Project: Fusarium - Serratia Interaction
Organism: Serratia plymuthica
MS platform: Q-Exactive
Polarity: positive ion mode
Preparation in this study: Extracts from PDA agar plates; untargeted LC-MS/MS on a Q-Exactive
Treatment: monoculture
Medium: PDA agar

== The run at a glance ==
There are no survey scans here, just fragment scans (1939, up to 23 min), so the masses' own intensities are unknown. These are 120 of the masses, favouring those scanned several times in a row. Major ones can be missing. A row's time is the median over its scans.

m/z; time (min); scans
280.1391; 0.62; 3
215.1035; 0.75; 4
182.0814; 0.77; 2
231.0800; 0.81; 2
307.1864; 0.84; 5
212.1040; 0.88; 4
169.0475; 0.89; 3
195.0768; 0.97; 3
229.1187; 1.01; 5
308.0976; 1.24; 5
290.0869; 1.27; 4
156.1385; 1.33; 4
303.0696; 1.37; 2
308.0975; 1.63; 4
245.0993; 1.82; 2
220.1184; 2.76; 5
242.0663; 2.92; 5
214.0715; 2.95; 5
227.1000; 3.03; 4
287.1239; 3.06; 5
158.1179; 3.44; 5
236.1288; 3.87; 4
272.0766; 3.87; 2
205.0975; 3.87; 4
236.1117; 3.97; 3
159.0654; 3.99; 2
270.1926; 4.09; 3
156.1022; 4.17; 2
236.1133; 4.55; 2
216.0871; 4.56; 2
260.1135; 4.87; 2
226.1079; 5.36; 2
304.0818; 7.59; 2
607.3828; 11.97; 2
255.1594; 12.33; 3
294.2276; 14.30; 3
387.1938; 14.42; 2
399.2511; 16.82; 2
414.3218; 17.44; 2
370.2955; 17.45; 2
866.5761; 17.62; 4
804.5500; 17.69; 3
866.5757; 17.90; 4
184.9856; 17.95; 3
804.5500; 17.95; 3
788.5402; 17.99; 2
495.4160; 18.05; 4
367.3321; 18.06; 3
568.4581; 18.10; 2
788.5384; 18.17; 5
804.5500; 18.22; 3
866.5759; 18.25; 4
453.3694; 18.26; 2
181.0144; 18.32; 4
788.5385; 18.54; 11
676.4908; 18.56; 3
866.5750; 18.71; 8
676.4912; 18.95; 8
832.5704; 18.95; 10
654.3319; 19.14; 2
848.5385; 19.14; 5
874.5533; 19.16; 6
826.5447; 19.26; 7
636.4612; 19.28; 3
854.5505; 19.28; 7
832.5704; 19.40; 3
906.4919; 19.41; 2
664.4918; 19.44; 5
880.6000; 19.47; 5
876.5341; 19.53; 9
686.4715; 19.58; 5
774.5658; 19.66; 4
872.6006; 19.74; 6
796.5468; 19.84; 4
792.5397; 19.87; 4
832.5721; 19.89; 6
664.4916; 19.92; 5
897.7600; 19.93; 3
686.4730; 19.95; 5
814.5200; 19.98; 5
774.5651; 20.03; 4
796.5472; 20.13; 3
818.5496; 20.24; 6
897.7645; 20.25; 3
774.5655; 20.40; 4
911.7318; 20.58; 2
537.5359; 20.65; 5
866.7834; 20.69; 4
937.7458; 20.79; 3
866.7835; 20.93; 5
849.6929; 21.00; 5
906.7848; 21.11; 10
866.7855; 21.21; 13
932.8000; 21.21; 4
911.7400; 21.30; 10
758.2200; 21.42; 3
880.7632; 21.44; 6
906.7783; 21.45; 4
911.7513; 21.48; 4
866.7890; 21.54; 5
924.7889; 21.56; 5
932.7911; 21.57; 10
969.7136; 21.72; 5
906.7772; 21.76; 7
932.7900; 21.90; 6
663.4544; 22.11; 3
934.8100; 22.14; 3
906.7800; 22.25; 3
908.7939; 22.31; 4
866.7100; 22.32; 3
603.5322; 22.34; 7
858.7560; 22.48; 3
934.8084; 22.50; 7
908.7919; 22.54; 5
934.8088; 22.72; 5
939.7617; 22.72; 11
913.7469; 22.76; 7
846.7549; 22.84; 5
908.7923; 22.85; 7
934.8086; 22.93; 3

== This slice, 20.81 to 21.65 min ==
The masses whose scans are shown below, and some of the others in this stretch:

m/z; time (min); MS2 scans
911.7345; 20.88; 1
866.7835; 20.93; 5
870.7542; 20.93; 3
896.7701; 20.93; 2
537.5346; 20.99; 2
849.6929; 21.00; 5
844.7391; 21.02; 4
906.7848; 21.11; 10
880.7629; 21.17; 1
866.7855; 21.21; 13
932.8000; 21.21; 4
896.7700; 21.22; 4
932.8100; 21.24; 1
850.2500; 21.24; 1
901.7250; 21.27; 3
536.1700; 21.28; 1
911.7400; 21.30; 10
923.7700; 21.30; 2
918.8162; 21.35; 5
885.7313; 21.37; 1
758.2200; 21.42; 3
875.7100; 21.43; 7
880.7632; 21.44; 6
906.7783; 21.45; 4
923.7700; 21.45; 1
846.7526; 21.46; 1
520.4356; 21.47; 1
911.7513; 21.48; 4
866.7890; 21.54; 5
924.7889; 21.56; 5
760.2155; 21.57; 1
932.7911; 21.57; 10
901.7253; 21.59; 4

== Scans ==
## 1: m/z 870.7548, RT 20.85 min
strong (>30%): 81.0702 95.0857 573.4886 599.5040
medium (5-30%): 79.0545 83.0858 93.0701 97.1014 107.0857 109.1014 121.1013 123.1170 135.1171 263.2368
Lipid: TG 52:5 (C55H96O6, [M+NH4]+).
Annotated peaks:
  79.0545 = C6H7+
  81.0702 = C6H9+
  83.0858 = C6H11+
  93.0701 = C7H9+
  95.0857 = C7H11+
  97.1014 = C7H13+
  107.0857 = C8H11+
  109.1014 = C8H13+
  121.1013 = C9H13+
  123.1170 = C9H15+
  135.1171 = C10H15+
  263.2368 = C18H31O+
  573.4886 = C37H65O4+
  599.5040 = C39H67O4+

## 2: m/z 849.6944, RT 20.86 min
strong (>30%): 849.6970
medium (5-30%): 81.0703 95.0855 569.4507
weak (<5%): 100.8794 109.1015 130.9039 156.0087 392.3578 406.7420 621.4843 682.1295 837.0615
Best ion formula, uncertain: C53H94NaO6+.
Annotated peaks:
  81.0703 = C6H9+
  95.0855 = C7H11+
  109.1015 = C8H13+
  621.4843 = C39H66NaO4+
  849.6970 = precursor

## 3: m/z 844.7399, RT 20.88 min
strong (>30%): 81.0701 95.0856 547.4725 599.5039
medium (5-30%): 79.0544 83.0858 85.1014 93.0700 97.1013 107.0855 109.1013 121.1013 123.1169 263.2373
[M+NH4]+ of TG 50:4, C53H94O6 (rule-based lipid annotation).
Annotated peaks:
  79.0544 = C6H7+
  81.0701 = C6H9+
  83.0858 = C6H11+
  85.1014 = C6H13+
  93.0700 = C7H9+
  95.0856 = C7H11+
  97.1013 = C7H13+
  107.0855 = C8H11+
  109.1013 = C8H13+
  121.1013 = C9H13+
  123.1169 = C9H15+
  263.2373 = C18H31O+
  547.4725 = C35H63O4+
  599.5039 = C39H67O4+

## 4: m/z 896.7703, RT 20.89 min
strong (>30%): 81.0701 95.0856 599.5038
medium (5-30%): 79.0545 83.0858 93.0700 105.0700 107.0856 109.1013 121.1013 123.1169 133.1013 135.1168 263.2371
Lipid: TG 54:6 (C57H98O6, [M+NH4]+).
Annotated peaks:
  79.0545 = C6H7+
  81.0701 = C6H9+
  83.0858 = C6H11+
  93.0700 = C7H9+
  95.0856 = C7H11+
  105.0700 = C8H9+
  107.0856 = C8H11+
  109.1013 = C8H13+
  121.1013 = C9H13+
  123.1169 = C9H15+
  133.1013 = C10H13+
  135.1168 = C10H15+
  263.2371 = C18H31O+
  599.5038 = C39H67O4+

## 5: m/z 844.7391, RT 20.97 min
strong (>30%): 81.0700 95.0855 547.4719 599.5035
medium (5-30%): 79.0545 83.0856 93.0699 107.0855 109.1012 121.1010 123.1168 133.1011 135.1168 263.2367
Level 3: TG 50:4 | C53H94O6 | [M+NH4]+. Sum composition; the individual chains are not resolved.
Annotated peaks:
  79.0545 = C6H7+
  81.0700 = C6H9+
  83.0856 = C6H11+
  93.0699 = C7H9+
  95.0855 = C7H11+
  107.0855 = C8H11+
  109.1012 = C8H13+
  121.1010 = C9H13+
  123.1168 = C9H15+
  133.1011 = C10H13+
  135.1168 = C10H15+
  263.2367 = C18H31O+
  547.4719 = C35H63O4+
  599.5035 = C39H67O4+

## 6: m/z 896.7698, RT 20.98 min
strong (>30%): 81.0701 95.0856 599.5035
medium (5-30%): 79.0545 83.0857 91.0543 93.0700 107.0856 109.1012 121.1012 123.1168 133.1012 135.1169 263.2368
Level 3: TG 54:6 | C57H98O6 | [M+NH4]+.
Annotated peaks:
  79.0545 = C6H7+
  81.0701 = C6H9+
  83.0857 = C6H11+
  91.0543 = C7H7+
  93.0700 = C7H9+
  95.0856 = C7H11+
  107.0856 = C8H11+
  109.1012 = C8H13+
  121.1012 = C9H13+
  123.1168 = C9H15+
  133.1012 = C10H13+
  135.1169 = C10H15+
  263.2368 = C18H31O+
  599.5035 = C39H67O4+

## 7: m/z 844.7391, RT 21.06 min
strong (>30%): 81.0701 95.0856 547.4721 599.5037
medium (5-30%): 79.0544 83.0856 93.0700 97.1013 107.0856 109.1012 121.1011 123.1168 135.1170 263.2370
[M+NH4]+ of TG 50:4, C53H94O6 (rule-based lipid annotation).
Annotated peaks:
  79.0544 = C6H7+
  81.0701 = C6H9+
  83.0856 = C6H11+
  93.0700 = C7H9+
  95.0856 = C7H11+
  97.1013 = C7H13+
  107.0856 = C8H11+
  109.1012 = C8H13+
  121.1011 = C9H13+
  123.1168 = C9H15+
  135.1170 = C10H15+
  263.2370 = C18H31O+
  547.4721 = C35H63O4+
  599.5037 = C39H67O4+

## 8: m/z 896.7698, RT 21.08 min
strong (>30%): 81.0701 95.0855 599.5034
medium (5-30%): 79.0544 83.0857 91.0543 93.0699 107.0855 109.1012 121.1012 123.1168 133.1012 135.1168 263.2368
triacylglycerol; TG 54:6; C57H98O6; [M+NH4]+. Only the total of carbons and double bonds is known.
Annotated peaks:
  79.0544 = C6H7+
  81.0701 = C6H9+
  83.0857 = C6H11+
  91.0543 = C7H7+
  93.0699 = C7H9+
  95.0855 = C7H11+
  107.0855 = C8H11+
  109.1012 = C8H13+
  121.1012 = C9H13+
  123.1168 = C9H15+
  133.1012 = C10H13+
  135.1168 = C10H15+
  263.2368 = C18H31O+
  599.5034 = C39H67O4+

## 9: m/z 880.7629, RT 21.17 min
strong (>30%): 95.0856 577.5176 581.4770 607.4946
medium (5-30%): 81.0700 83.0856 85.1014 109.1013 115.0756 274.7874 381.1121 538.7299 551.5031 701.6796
Ion C53H102NO8+, likely [M+NH4]+ of C53H98O8; structure open. Confidence 0.95.
Annotated peaks:
  81.0700 = C6H9+
  83.0856 = C6H11+
  85.1014 = C6H13+
  95.0856 = C7H11+
  109.1013 = C8H13+
  115.0756 = C6H11O2+
  551.5031 = C35H67O4+
  577.5176 = C37H69O4+
  581.4770 = C35H65O6+
  607.4946 = C37H67O6+
  701.6796 = C47H89O3+

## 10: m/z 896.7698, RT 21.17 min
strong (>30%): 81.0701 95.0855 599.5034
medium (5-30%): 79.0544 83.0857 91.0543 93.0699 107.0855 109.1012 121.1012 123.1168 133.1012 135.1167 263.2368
triacylglycerol; TG 54:6; C57H98O6; [M+NH4]+. Only the total of carbons and double bonds is known.
Annotated peaks:
  79.0544 = C6H7+
  81.0701 = C6H9+
  83.0857 = C6H11+
  91.0543 = C7H7+
  93.0699 = C7H9+
  95.0855 = C7H11+
  107.0855 = C8H11+
  109.1012 = C8H13+
  121.1012 = C9H13+
  123.1168 = C9H15+
  133.1012 = C10H13+
  135.1167 = C10H15+
  263.2368 = C18H31O+
  599.5034 = C39H67O4+

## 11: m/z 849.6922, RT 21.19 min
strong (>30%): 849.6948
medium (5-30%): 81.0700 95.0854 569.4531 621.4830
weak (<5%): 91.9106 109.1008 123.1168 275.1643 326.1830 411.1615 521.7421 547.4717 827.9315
Best ion formula, uncertain: C53H94NaO6+.
Annotated peaks:
  81.0700 = C6H9+
  95.0854 = C7H11+
  109.1008 = C8H13+
  123.1168 = C9H15+
  275.1643 = C17H23O3+
  569.4531 = C35H62NaO4+
  621.4830 = C39H66NaO4+
  849.6948 = precursor

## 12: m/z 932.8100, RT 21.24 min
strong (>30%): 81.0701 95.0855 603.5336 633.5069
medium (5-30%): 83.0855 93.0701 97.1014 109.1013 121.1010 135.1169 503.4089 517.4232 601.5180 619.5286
Small ions: 135.1169 C10H15+, 121.1010 C9H13+, 109.1013 C8H13+, 97.1014 C7H13+, 95.0855 C7H11+, 93.0701 C7H9+, 83.0855 C6H11+, 81.0701 C6H9+.

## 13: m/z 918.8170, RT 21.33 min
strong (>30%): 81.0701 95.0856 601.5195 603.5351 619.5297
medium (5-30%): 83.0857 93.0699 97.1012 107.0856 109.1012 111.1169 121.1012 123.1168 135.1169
Best ion formula, uncertain: C57H108NO7+. Confidence 0.80.
Annotated peaks:
  81.0701 = C6H9+
  83.0857 = C6H11+
  93.0699 = C7H9+
  95.0856 = C7H11+
  97.1012 = C7H13+
  107.0856 = C8H11+
  109.1012 = C8H13+
  111.1169 = C8H15+
  121.1012 = C9H13+
  123.1168 = C9H15+
  135.1169 = C10H15+
  601.5195 = C39H69O4+
  603.5351 = C39H71O4+
  619.5297 = C39H71O5+

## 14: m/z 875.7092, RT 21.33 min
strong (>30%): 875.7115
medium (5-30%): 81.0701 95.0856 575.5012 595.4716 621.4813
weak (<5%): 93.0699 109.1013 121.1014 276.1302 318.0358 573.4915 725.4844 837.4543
Best ion formula, uncertain: C55H96NaO6+.
Annotated peaks:
  81.0701 = C6H9+
  93.0699 = C7H9+
  95.0856 = C7H11+
  109.1013 = C8H13+
  121.1014 = C9H13+
  875.7115 = precursor

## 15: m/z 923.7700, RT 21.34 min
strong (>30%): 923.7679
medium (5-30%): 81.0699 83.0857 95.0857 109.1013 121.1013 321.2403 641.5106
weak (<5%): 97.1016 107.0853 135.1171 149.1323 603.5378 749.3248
Best ion formula, uncertain: C57H104NaO7+.
Annotated peaks:
  81.0699 = C6H9+
  83.0857 = C6H11+
  95.0857 = C7H11+
  97.1016 = C7H13+
  107.0853 = C8H11+
  109.1013 = C8H13+
  121.1013 = C9H13+
  135.1171 = C10H15+
  149.1323 = C11H17+
  321.2403 = C18H34NaO3+
  603.5378 = C39H71O4+
  641.5106 = C39H70NaO5+
  923.7679 = precursor

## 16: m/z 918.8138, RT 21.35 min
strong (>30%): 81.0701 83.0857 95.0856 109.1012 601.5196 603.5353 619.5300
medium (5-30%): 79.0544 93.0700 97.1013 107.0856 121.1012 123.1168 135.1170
Best ion formula, uncertain: C57H108NO7+. Confidence 0.80.
Annotated peaks:
  79.0544 = C6H7+
  81.0701 = C6H9+
  83.0857 = C6H11+
  93.0700 = C7H9+
  95.0856 = C7H11+
  97.1013 = C7H13+
  107.0856 = C8H11+
  109.1012 = C8H13+
  121.1012 = C9H13+
  123.1168 = C9H15+
  135.1170 = C10H15+
  601.5196 = C39H69O4+
  603.5353 = C39H71O4+
  619.5300 = C39H71O5+

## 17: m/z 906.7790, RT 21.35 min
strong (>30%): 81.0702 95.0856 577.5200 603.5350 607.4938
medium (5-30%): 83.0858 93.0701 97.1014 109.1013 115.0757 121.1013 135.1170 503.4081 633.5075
Best ion formula, uncertain: C55H104NO8+.
Annotated peaks:
  81.0702 = C6H9+
  83.0858 = C6H11+
  93.0701 = C7H9+
  95.0856 = C7H11+
  97.1014 = C7H13+
  109.1013 = C8H13+
  115.0757 = C6H11O2+
  121.1013 = C9H13+
  135.1170 = C10H15+
  503.4081 = C32H55O4+
  577.5200 = C37H69O4+
  603.5350 = C39H71O4+
  607.4938 = C37H67O6+
  633.5075 = C39H69O6+

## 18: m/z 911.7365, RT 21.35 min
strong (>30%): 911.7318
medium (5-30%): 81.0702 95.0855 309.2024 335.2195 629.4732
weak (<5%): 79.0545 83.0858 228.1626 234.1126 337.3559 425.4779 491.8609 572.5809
Best ion formula, uncertain: C55H100NaO8+.
Annotated peaks:
  79.0545 = C6H7+
  81.0702 = C6H9+
  83.0858 = C6H11+
  95.0855 = C7H11+
  309.2024 = C16H30NaO4+
  335.2195 = C18H32NaO4+
  629.4732 = C37H66NaO6+
  911.7318 = precursor

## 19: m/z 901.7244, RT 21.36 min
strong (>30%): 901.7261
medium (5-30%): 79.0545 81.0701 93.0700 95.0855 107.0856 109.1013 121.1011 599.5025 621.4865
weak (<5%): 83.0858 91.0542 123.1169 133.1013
Best ion formula, uncertain: C57H98NaO6+.
Annotated peaks:
  79.0545 = C6H7+
  81.0701 = C6H9+
  83.0858 = C6H11+
  91.0542 = C7H7+
  93.0700 = C7H9+
  95.0855 = C7H11+
  107.0856 = C8H11+
  109.1013 = C8H13+
  121.1011 = C9H13+
  123.1169 = C9H15+
  133.1013 = C10H13+
  901.7261 = precursor

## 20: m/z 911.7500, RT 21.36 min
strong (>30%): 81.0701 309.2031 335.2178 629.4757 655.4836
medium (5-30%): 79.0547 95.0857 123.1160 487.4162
Small ions: 95.0857 C7H11+, 81.0701 C6H9+, 79.0547 C6H7+.

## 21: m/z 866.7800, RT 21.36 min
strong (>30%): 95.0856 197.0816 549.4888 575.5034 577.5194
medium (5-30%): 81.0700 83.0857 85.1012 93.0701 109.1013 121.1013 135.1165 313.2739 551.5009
Best ion formula, uncertain: C53H104NO7+.
Annotated peaks:
  81.0700 = C6H9+
  83.0857 = C6H11+
  85.1012 = C6H13+
  93.0701 = C7H9+
  95.0856 = C7H11+
  109.1013 = C8H13+
  121.1013 = C9H13+
  135.1165 = C10H15+
  197.0816 = C10H13O4+
  313.2739 = C19H37O3+
  549.4888 = C35H65O4+
  577.5194 = C37H69O4+

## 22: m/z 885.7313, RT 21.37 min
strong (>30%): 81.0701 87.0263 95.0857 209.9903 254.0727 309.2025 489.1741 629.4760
Best ion formula, uncertain: C57H98NaO5+. Another ion of the same compound would help confirm this.

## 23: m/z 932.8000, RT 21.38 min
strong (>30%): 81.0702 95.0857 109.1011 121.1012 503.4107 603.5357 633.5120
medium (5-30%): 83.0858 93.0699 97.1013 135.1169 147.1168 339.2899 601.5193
Small ions: 147.1168 C11H15+, 135.1169 C10H15+, 121.1012 C9H13+, 109.1011 C8H13+, 97.1013 C7H13+, 95.0857 C7H11+, 93.0699 C7H9+, 83.0858 C6H11+, 81.0702 C6H9+.

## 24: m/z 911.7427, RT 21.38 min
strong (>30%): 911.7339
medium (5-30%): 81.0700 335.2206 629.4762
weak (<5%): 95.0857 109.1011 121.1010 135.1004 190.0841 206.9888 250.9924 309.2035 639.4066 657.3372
Small ions: 121.1010 C9H13+, 109.1011 C8H13+, 95.0857 C7H11+, 81.0700 C6H9+.

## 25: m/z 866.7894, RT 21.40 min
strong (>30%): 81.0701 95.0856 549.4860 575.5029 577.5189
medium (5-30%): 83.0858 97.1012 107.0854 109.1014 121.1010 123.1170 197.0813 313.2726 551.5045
Small ions: 123.1170 C9H15+, 121.1010 C9H13+, 109.1014 C8H13+, 107.0854 C8H11+, 97.1012 C7H13+, 95.0856 C7H11+, 83.0858 C6H11+, 81.0701 C6H9+.

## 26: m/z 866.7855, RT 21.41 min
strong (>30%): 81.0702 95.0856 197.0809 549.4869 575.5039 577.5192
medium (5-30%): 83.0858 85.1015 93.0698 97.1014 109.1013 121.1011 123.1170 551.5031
Best ion formula, uncertain: C53H104NO7+.
Annotated peaks:
  81.0702 = C6H9+
  83.0858 = C6H11+
  85.1015 = C6H13+
  93.0698 = C7H9+
  95.0856 = C7H11+
  97.1014 = C7H13+
  109.1013 = C8H13+
  121.1011 = C9H13+
  123.1170 = C9H15+
  197.0809 = C10H13O4+
  549.4869 = C35H65O4+
  551.5031 = C35H67O4+
  577.5192 = C37H69O4+

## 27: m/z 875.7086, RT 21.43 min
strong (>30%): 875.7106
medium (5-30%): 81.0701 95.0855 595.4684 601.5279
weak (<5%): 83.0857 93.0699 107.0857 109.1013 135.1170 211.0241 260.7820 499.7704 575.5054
Ion C55H96NaO6+, likely [M+Na]+ of C55H96O6; structure open. A better scan would help confirm this. Confidence 0.90.
Annotated peaks:
  81.0701 = C6H9+
  83.0857 = C6H11+
  93.0699 = C7H9+
  95.0855 = C7H11+
  107.0857 = C8H11+
  109.1013 = C8H13+
  135.1170 = C10H15+
  211.0241 = C9H7O6+
  575.5054 = C37H67O4+
  595.4684 = C37H64NaO4+
  875.7106 = precursor

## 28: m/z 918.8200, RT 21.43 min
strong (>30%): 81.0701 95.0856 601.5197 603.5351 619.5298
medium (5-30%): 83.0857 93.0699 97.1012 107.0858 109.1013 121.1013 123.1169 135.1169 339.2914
Small ions: 135.1169 C10H15+, 123.1169 C9H15+, 121.1013 C9H13+, 109.1013 C8H13+, 107.0858 C8H11+, 97.1012 C7H13+, 95.0856 C7H11+, 93.0699 C7H9+, 83.0857 C6H11+, 81.0701 C6H9+.

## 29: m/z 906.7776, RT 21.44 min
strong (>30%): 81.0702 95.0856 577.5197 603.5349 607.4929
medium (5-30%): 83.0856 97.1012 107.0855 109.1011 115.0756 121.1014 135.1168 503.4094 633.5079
Best ion formula, uncertain: C55H104NO8+.
Annotated peaks:
  81.0702 = C6H9+
  83.0856 = C6H11+
  95.0856 = C7H11+
  97.1012 = C7H13+
  107.0855 = C8H11+
  109.1011 = C8H13+
  115.0756 = C6H11O2+
  121.1014 = C9H13+
  135.1168 = C10H15+
  503.4094 = C32H55O4+
  577.5197 = C37H69O4+
  603.5349 = C39H71O4+
  607.4929 = C37H67O6+
  633.5079 = C39H69O6+

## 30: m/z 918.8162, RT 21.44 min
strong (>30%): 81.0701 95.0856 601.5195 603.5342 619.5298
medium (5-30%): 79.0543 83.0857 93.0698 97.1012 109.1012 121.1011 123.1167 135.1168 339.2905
Best ion formula, uncertain: C57H108NO7+.
Annotated peaks:
  79.0543 = C6H7+
  81.0701 = C6H9+
  83.0857 = C6H11+
  93.0698 = C7H9+
  95.0856 = C7H11+
  97.1012 = C7H13+
  109.1012 = C8H13+
  121.1011 = C9H13+
  123.1167 = C9H15+
  135.1168 = C10H15+
  339.2905 = C21H39O3+
  601.5195 = C39H69O4+
  603.5342 = C39H71O4+
  619.5298 = C39H71O5+

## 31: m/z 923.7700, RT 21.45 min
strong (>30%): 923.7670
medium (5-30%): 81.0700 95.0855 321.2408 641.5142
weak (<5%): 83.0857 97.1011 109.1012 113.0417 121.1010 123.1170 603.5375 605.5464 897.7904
Best ion formula, uncertain: C57H104NaO7+.
Annotated peaks:
  81.0700 = C6H9+
  83.0857 = C6H11+
  95.0855 = C7H11+
  97.1011 = C7H13+
  109.1012 = C8H13+
  121.1010 = C9H13+
  123.1170 = C9H15+
  321.2408 = C18H34NaO3+
  603.5375 = C39H71O4+
  605.5464 = C37H74NaO4+
  923.7670 = precursor

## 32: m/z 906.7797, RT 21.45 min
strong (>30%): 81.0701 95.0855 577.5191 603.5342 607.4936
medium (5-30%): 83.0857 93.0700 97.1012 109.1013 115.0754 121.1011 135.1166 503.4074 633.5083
Best ion formula, uncertain: C55H104NO8+.
Annotated peaks:
  81.0701 = C6H9+
  83.0857 = C6H11+
  93.0700 = C7H9+
  95.0855 = C7H11+
  97.1012 = C7H13+
  109.1013 = C8H13+
  115.0754 = C6H11O2+
  121.1011 = C9H13+
  135.1166 = C10H15+
  503.4074 = C32H55O4+
  577.5191 = C37H69O4+
  603.5342 = C39H71O4+
  607.4936 = C37H67O6+
  633.5083 = C39H69O6+

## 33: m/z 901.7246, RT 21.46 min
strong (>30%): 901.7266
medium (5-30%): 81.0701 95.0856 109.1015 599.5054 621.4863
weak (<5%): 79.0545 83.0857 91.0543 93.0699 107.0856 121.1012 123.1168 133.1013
Best ion formula, uncertain: C57H98NaO6+.
Annotated peaks:
  79.0545 = C6H7+
  81.0701 = C6H9+
  83.0857 = C6H11+
  91.0543 = C7H7+
  93.0699 = C7H9+
  95.0856 = C7H11+
  107.0856 = C8H11+
  109.1015 = C8H13+
  121.1012 = C9H13+
  123.1168 = C9H15+
  133.1013 = C10H13+
  599.5054 = C39H67O4+
  901.7266 = precursor

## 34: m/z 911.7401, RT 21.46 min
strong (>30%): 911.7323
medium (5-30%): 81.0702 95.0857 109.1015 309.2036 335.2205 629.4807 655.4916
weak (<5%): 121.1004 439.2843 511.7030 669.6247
Small ions: 121.1004 C9H13+, 109.1015 C8H13+, 95.0857 C7H11+, 81.0702 C6H9+.

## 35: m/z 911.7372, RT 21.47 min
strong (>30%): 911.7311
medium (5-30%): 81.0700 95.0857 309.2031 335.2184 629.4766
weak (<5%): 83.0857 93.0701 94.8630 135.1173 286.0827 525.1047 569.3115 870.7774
Small ions: 135.1173 C10H15+, 95.0857 C7H11+, 93.0701 C7H9+, 83.0857 C6H11+, 81.0700 C6H9+.

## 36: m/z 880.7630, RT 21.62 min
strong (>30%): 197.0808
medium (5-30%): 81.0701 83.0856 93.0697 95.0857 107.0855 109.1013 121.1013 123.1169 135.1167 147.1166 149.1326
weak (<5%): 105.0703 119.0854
Ion C53H102NO8+, likely [M+NH4]+ of C53H98O8; structure open. A better scan would help confirm this. Confidence 0.89.
Annotated peaks:
  81.0701 = C6H9+
  83.0856 = C6H11+
  93.0697 = C7H9+
  95.0857 = C7H11+
  105.0703 = C8H9+
  107.0855 = C8H11+
  109.1013 = C8H13+
  119.0854 = C9H11+
  121.1013 = C9H13+
  123.1169 = C9H15+
  135.1167 = C10H15+
  147.1166 = C11H15+
  149.1326 = C11H17+
  197.0808 = C10H13O4+

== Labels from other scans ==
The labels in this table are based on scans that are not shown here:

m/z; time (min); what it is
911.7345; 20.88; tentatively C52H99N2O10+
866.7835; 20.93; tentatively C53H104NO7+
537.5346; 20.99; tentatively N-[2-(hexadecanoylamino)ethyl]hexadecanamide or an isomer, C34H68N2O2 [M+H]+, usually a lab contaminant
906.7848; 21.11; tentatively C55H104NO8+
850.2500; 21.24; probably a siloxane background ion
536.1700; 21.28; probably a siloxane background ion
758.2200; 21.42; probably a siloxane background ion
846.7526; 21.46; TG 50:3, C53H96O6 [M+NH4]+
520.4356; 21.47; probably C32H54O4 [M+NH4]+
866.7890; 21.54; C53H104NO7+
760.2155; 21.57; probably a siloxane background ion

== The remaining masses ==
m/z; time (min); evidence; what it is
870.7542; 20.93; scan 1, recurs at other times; TG 52:5, C55H96O6 [M+NH4]+ (perhaps background, or a peak's tail)
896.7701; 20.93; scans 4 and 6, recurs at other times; TG 54:6, C57H98O6 [M+NH4]+ (perhaps background, or a peak's tail)
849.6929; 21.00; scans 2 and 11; tentatively C53H94NaO6+
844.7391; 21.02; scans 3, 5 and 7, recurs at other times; TG 50:4, C53H94O6 [M+NH4]+ (perhaps background, or a peak's tail)
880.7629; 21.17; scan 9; probably C53H98O8 [M+NH4]+
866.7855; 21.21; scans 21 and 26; tentatively C53H104NO7+
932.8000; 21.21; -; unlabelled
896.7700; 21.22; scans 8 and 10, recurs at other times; TG 54:6, C57H98O6 [M+NH4]+ (perhaps background, or a peak's tail)
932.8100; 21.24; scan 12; unlabelled
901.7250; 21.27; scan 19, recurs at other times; tentatively C57H98NaO6+ (perhaps background, or a peak's tail)
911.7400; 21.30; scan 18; tentatively C55H100NaO8+
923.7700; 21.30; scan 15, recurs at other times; tentatively C57H104NaO7+ (perhaps background, or a peak's tail)
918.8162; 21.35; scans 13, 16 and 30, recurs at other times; tentatively C57H108NO7+ (perhaps background, or a peak's tail)
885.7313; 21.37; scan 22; tentatively C57H98NaO5+
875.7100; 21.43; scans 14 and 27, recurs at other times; probably C55H96O6 [M+Na]+ (perhaps background, or a peak's tail)
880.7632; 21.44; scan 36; probably C53H98O8 [M+NH4]+
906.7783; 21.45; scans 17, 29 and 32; tentatively C55H104NO8+
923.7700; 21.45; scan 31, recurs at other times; tentatively C57H104NaO7+ (perhaps background, or a peak's tail)
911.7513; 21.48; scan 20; unlabelled
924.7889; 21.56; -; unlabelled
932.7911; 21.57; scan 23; unlabelled
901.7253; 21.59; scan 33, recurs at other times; tentatively C57H98NaO6+ (perhaps background, or a peak's tail)